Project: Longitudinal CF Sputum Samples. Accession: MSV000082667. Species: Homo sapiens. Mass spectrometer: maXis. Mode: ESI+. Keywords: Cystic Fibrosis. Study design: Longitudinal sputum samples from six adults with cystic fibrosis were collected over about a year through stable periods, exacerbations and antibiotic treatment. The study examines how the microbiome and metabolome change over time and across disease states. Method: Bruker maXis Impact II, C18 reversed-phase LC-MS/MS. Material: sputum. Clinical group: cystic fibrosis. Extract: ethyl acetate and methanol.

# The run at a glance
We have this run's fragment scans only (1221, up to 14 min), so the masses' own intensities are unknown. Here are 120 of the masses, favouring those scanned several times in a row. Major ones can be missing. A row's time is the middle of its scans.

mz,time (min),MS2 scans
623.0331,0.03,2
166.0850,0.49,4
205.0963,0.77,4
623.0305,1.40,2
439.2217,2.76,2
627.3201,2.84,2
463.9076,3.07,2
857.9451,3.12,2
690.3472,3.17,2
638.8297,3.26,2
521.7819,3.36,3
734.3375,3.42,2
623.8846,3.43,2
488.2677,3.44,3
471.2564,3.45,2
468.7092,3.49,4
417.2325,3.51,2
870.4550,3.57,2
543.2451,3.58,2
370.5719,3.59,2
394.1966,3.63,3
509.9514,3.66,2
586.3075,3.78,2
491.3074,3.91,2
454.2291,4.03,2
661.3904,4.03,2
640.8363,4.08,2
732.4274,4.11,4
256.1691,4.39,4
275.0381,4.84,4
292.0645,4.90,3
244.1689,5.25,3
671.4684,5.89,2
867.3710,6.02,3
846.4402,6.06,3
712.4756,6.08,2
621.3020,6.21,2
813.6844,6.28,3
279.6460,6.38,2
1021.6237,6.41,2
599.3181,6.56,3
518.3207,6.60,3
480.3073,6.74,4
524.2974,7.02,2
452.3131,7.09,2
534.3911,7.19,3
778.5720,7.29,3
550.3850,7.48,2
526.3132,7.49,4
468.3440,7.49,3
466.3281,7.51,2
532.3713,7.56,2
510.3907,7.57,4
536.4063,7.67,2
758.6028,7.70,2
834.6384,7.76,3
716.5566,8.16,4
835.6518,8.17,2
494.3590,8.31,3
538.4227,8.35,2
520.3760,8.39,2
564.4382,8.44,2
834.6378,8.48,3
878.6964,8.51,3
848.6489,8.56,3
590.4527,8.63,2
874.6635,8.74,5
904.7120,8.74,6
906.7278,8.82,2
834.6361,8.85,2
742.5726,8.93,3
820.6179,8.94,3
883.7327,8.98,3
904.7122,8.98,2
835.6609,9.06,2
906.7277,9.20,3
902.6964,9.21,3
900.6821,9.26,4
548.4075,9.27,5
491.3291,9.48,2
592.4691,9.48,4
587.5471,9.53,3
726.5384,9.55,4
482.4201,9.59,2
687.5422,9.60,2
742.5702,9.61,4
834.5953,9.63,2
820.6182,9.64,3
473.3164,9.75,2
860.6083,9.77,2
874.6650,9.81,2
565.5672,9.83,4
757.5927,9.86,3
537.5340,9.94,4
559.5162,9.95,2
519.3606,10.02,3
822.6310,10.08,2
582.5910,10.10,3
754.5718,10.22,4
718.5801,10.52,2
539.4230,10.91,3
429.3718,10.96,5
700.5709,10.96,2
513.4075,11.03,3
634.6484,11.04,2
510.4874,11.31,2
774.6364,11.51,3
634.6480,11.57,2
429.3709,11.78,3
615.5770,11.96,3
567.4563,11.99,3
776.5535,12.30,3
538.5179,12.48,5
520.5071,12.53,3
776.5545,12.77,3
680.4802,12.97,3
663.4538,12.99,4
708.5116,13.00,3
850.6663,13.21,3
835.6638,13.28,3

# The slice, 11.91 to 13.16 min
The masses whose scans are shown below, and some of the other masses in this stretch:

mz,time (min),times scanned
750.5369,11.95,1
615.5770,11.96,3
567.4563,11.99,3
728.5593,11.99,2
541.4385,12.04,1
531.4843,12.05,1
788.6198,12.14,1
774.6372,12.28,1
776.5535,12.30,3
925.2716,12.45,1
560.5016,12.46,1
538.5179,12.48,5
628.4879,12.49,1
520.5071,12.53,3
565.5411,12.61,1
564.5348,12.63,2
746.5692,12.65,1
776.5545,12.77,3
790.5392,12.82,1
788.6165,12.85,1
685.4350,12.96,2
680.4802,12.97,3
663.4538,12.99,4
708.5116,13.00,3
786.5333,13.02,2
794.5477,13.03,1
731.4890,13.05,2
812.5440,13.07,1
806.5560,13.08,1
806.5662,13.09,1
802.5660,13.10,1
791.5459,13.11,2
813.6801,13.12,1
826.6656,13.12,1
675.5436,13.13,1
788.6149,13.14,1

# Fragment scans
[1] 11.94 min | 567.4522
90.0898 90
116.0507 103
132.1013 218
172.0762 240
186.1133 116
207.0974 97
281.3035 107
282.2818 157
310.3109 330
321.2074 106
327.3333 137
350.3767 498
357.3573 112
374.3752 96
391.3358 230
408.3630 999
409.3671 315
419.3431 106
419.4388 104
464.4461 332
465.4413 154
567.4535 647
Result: Likely formula C33H62N2O3S ([M+H]+, ion C33H63N2O3S+). Estimated probability 0.70. Likely class: Carboxylic acids and derivatives. This scan alone may not settle the call.
Peak assignments: 90.0898 C4H12NO+ | 132.1013 C6H14NO2+ | 186.1133 C12H14N2+• | 327.3333 C20H43N2O+ | 350.3767 C24H48N+ | 374.3752 C26H48N+ | 391.3358 C26H47S+ | 408.3630 C26H50NS+ | 419.3431 C26H47N2S+ | 567.4535 precursor

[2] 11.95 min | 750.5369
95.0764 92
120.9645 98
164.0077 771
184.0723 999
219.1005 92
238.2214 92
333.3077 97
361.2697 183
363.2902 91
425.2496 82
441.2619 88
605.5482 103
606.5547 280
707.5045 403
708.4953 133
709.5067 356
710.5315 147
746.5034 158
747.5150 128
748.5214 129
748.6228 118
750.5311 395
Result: Best ion formula, uncertain: C43H77NO7P+. This scan alone may not settle the call.

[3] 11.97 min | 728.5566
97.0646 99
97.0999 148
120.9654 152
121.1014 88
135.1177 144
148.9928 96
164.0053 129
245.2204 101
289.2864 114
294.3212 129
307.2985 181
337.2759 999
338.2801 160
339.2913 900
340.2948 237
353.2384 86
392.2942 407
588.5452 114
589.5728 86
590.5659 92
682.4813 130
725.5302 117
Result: Likely formula C41H78NO7P ([M+H]+, ion C41H79NO7P+). Estimated probability 0.83.
Peak assignments: 97.0646 C6H9O+ | 97.0999 C7H13+ | 289.2864 C21H37+ | 307.2985 C21H39O+ | 337.2759 C24H35N+• | 339.2913 C24H37N+• | 392.2942 C27H38NO+ | 588.5452 C35H75NO3P+

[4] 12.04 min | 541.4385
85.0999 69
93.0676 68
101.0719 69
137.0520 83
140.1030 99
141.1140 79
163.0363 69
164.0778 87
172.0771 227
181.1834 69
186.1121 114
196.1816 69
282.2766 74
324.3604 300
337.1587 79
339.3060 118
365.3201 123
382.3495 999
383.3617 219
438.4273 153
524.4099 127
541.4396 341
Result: Losses from the precursor: NH3 to 524.4099. Ranked ion formulas (unconfirmed): C31H61N2O3S+ 0.62. Under C31H61N2O3S+: peaks explained: 524.4099 C31H58NO3S+, 438.4273 C28H56NO2+, 383.3617 C23H47N2O2+, 382.3495 C24H48NS+, 365.3201 C24H45S+, 339.3060 C22H43S+, 324.3604 C22H46N+, 282.2766 C18H36NO+, 186.1121 C9H16NO3+, 172.0771 C8H14NOS+, 85.0999 C6H13+. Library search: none.

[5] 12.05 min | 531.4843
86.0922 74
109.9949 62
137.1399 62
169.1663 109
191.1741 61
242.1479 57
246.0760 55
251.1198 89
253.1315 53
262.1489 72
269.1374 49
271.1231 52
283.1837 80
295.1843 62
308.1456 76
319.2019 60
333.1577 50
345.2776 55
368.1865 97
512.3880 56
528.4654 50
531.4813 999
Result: Ion formula C32H64N2NaO2+; adduct and structure open. This ion alone may not settle the call.

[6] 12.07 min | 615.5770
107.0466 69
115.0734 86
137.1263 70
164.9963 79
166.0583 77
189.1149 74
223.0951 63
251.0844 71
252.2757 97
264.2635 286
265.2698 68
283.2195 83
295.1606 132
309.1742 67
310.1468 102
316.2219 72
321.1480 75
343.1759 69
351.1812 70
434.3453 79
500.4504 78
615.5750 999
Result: Best ion formula, uncertain: C38H76N2NaO2+. This ion alone may not settle the call.

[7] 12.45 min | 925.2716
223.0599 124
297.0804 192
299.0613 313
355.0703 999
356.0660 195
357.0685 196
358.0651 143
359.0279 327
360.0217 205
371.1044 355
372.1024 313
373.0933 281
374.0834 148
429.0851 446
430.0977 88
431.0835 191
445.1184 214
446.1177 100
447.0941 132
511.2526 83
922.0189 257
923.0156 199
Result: Likely siloxane background ion. Estimated probability 0.95.

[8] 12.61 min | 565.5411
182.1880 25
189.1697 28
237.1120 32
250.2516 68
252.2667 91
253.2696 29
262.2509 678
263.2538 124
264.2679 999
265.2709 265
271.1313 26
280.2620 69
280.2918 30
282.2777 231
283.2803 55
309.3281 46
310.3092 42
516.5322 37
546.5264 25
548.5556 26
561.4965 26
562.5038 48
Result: Ranked ion formulas (unconfirmed): C39H69N2+ 0.12. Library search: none.

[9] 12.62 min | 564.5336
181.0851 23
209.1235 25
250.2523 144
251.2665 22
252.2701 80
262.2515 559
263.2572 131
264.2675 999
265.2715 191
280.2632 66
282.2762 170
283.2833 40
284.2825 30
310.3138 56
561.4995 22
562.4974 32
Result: Cer 36:2;O2, C36H69NO3, [M+H]+; ceramide by its class-specific fragments. Only the total of carbons and double bonds is known.
Peak assignments: 250.2523 C17H32N+ | 262.2515 C18H32N+ | 264.2675 C18H34N+ | 282.2762 C18H36NO+

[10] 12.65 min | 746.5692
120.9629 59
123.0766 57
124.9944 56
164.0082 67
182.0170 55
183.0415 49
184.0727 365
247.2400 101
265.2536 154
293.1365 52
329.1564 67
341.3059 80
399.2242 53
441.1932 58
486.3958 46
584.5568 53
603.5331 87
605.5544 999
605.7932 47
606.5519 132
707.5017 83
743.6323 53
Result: Ion formula C41H81NO8P+; adduct and structure open.

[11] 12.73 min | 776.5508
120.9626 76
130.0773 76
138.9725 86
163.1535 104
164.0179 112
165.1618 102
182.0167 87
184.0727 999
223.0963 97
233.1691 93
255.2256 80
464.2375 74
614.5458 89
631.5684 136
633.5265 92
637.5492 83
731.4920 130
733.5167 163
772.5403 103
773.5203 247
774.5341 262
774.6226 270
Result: Losses from the precursor: C2H7N to 731.4920. Fragments with one fitting formula: 165.1618 C12H21+, 163.1535 C6H19N4O+. Formula: undetermined. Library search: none.

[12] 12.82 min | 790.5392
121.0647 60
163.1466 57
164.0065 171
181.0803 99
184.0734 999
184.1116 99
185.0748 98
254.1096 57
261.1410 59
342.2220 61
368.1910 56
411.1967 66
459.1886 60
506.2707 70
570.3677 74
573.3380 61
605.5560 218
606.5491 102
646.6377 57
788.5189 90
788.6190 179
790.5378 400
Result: Best ion formula, uncertain: C45H77NO8P+. Estimated probability 0.58.
Peak assignments: 121.0647 C8H9O+ | 163.1466 C12H19+ | 184.1116 C13H14N+ | 570.3677 C34H53NO4P+ | 790.5378 precursor

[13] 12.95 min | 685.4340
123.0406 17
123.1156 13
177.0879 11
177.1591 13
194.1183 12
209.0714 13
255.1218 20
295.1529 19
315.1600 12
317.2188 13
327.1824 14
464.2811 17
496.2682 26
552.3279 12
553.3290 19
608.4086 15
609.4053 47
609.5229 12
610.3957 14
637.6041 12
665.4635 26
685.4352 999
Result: Best ion formula, uncertain: C42H63NaO4P+. This scan alone may not settle the call.

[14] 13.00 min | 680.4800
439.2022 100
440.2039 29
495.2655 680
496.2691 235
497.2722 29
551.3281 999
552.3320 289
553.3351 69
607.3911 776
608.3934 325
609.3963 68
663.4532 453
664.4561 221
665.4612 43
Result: Best ion formula, uncertain: C42H67NO4P+.

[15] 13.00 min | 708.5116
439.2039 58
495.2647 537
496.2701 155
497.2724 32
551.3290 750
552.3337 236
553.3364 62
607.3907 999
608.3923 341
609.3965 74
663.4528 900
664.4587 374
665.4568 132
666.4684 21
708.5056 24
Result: Losses from the precursor: C2H7N to 663.4528. Ranked ion formulas (unconfirmed): C51H66NO+ 0.22. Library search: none.

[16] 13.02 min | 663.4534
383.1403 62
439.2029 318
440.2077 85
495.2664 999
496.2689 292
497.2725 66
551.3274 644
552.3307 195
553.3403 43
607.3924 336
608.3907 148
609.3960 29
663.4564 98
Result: Putatively Tris(2,4-di-tert-butylphenyl)phosphate (C42H63O4P, [M+H]+): CC(C)(C)c1ccc(OP(=O)(Oc2ccc(C(C)(C)C)cc2C(C)(C)C)Oc2ccc(C(C)(C)C)cc2C(C)(C)C)c(C(C)(C)C)c1.
Peak assignments: 551.3274 C34H48O4P+ | 553.3403 C34H50O4P+ | 663.4564 precursor

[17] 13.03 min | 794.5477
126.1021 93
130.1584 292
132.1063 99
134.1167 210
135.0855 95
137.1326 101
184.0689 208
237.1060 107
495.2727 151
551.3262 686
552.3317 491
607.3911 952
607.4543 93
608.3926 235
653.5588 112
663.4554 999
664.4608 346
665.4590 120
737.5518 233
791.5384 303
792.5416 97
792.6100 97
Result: Best ion formula, uncertain: C43H82KNO7P+. This ion alone may not settle the call.

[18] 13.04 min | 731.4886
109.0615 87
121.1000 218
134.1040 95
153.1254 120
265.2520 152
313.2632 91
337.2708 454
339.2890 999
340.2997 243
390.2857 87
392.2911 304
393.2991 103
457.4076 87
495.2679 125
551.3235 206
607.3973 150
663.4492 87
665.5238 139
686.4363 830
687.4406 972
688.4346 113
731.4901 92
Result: Fragments with one fitting formula: 121.1000 C9H13+. Formula: undetermined. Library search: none.

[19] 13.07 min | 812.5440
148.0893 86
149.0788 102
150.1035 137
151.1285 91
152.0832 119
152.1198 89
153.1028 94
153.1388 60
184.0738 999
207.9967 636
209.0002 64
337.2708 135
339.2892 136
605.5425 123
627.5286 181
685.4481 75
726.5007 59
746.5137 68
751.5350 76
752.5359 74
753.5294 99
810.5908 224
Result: Likely the lipid PS 38:4 (C44H78NO10P, [M+H]+). Estimated probability 0.80.
Peak assignments: 337.2708 C21H37O3+ | 339.2892 C24H37N+• | 605.5425 C39H73O4+ | 627.5286 C41H71O4+ | 726.5007 C40H73NO8P+ loss of C4H6O2

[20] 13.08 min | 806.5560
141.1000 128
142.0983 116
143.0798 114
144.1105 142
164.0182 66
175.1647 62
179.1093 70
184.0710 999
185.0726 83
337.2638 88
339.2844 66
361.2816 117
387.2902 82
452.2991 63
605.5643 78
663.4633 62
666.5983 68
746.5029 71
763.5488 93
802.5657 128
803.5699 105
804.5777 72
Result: A weak lead: PC 38:7, C46H78NO8P, [M+H]+. What was isolated is the M+2 isotope of that ion. Estimated probability 0.69.

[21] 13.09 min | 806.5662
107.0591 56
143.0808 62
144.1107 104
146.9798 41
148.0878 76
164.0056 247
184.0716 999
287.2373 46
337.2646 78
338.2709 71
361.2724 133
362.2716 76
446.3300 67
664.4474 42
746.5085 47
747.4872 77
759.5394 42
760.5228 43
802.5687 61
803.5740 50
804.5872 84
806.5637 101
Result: Likely formula C46H80NO8P ([M+H]+, ion C46H81NO8P+). Estimated probability 0.83.
Peak assignments: 361.2724 C23H37O3+ | 746.5085 C43H73NO7P+ loss of C3H8O | 747.4872 C43H72O8P+ loss of C3H9N | 760.5228 C44H75NO7P+ loss of C2H6O | 806.5637 precursor

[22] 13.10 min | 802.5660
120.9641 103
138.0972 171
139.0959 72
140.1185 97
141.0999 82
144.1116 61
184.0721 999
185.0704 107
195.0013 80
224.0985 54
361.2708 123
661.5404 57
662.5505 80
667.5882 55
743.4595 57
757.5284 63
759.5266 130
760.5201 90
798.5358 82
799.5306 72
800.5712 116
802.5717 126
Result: Fragments with one fitting formula: 144.1116 C6H14N3O+, 139.0959 C6H11N4+. Formula: undetermined. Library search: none.

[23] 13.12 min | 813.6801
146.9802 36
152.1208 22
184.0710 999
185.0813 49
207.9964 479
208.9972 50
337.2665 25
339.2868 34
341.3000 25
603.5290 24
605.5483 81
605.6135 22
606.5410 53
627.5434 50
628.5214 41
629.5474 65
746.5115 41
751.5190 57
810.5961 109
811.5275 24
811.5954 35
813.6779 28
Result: Likely the lipid SM 42:2;O2 (C47H93N2O6P, [M+H]+). Estimated probability 0.75.
Peak assignments: 627.5434 C38H76O4P+ | 813.6779 precursor

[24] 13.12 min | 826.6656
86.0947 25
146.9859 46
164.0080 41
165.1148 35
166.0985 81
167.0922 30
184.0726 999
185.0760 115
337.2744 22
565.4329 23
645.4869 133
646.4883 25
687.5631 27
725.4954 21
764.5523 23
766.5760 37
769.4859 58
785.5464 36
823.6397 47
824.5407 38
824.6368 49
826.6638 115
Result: Likely formula C48H92NO7P ([M+H]+, ion C48H93NO7P+). Estimated probability 0.75. Likely class: Glycerophospholipids.

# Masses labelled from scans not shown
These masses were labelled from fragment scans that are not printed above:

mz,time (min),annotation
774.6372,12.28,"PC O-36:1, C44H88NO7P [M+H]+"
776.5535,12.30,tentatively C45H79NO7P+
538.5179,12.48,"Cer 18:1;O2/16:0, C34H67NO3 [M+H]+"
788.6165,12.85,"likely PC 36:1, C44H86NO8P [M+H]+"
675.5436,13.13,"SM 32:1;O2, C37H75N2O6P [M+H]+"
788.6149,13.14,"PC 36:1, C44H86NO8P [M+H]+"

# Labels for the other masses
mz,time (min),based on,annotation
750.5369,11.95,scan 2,tentatively C43H77NO7P+
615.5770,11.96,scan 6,tentatively C38H76N2NaO2+
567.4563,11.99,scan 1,probably C33H62N2O3S [M+H]+
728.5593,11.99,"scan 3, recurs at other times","probably C41H78NO7P [M+H]+ (perhaps background, or a peak's tail)"
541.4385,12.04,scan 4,no label
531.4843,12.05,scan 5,probably C32H64N2NaO2+
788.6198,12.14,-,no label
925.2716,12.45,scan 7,probably a siloxane background ion
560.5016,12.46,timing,probably [M+Na]+ of the molecule that gives 538.5179 (Cer 18:1;O2/16:0)
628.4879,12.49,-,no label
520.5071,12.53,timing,probably [M+H-H2O]+ of the molecule that gives 538.5179 (Cer 18:1;O2/16:0)
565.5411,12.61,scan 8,no label
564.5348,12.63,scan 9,"Cer 36:2;O2, C36H69NO3 [M+H]+"
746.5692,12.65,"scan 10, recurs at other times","probably C41H81NO8P+ (perhaps background, or a peak's tail)"
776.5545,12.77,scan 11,no label
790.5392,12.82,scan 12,tentatively C45H77NO8P+
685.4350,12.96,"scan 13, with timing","probably [M+Na]+ of the molecule that gives 663.4538 (putatively Tris(2,4-di-tert-butylphenyl)phosphate), usually a lab contaminant"
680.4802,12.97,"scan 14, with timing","probably [M+NH4]+ of the molecule that gives 663.4538 (putatively Tris(2,4-di-tert-butylphenyl)phosphate), usually a lab contaminant"
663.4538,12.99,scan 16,"putatively Tris(2,4-di-tert-butylphenyl)phosphate, C42H63O4P [M+H]+, usually a lab contaminant"
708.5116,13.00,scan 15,no label
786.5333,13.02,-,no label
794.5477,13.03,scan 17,tentatively C43H82KNO7P+
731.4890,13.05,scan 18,no label
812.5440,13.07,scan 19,"likely PS 38:4, C44H78NO10P [M+H]+"
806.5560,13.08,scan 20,perhaps an isotope peak of C46H79NO8P+
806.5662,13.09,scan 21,probably C46H80NO8P [M+H]+
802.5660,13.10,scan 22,no label
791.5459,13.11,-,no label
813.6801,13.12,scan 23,"likely SM 42:2;O2, C47H93N2O6P [M+H]+"
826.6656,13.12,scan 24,probably C48H92NO7P [M+H]+

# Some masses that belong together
- At 12.48 min, 3 masses probably come from one molecule, Cer 18:1;O2/16:0 (C34H67NO3): 538.5179 [M+H]+, 560.5016 [M+Na]+ and 520.5071 [M+H-H2O]+.
- At 12.99 min, 3 masses probably come from one molecule, putatively Tris(2,4-di-tert-butylphenyl)phosphate (C42H63O4P), usually a lab contaminant: 663.4538 [M+H]+, 685.4350 [M+Na]+ and 680.4802 [M+NH4]+.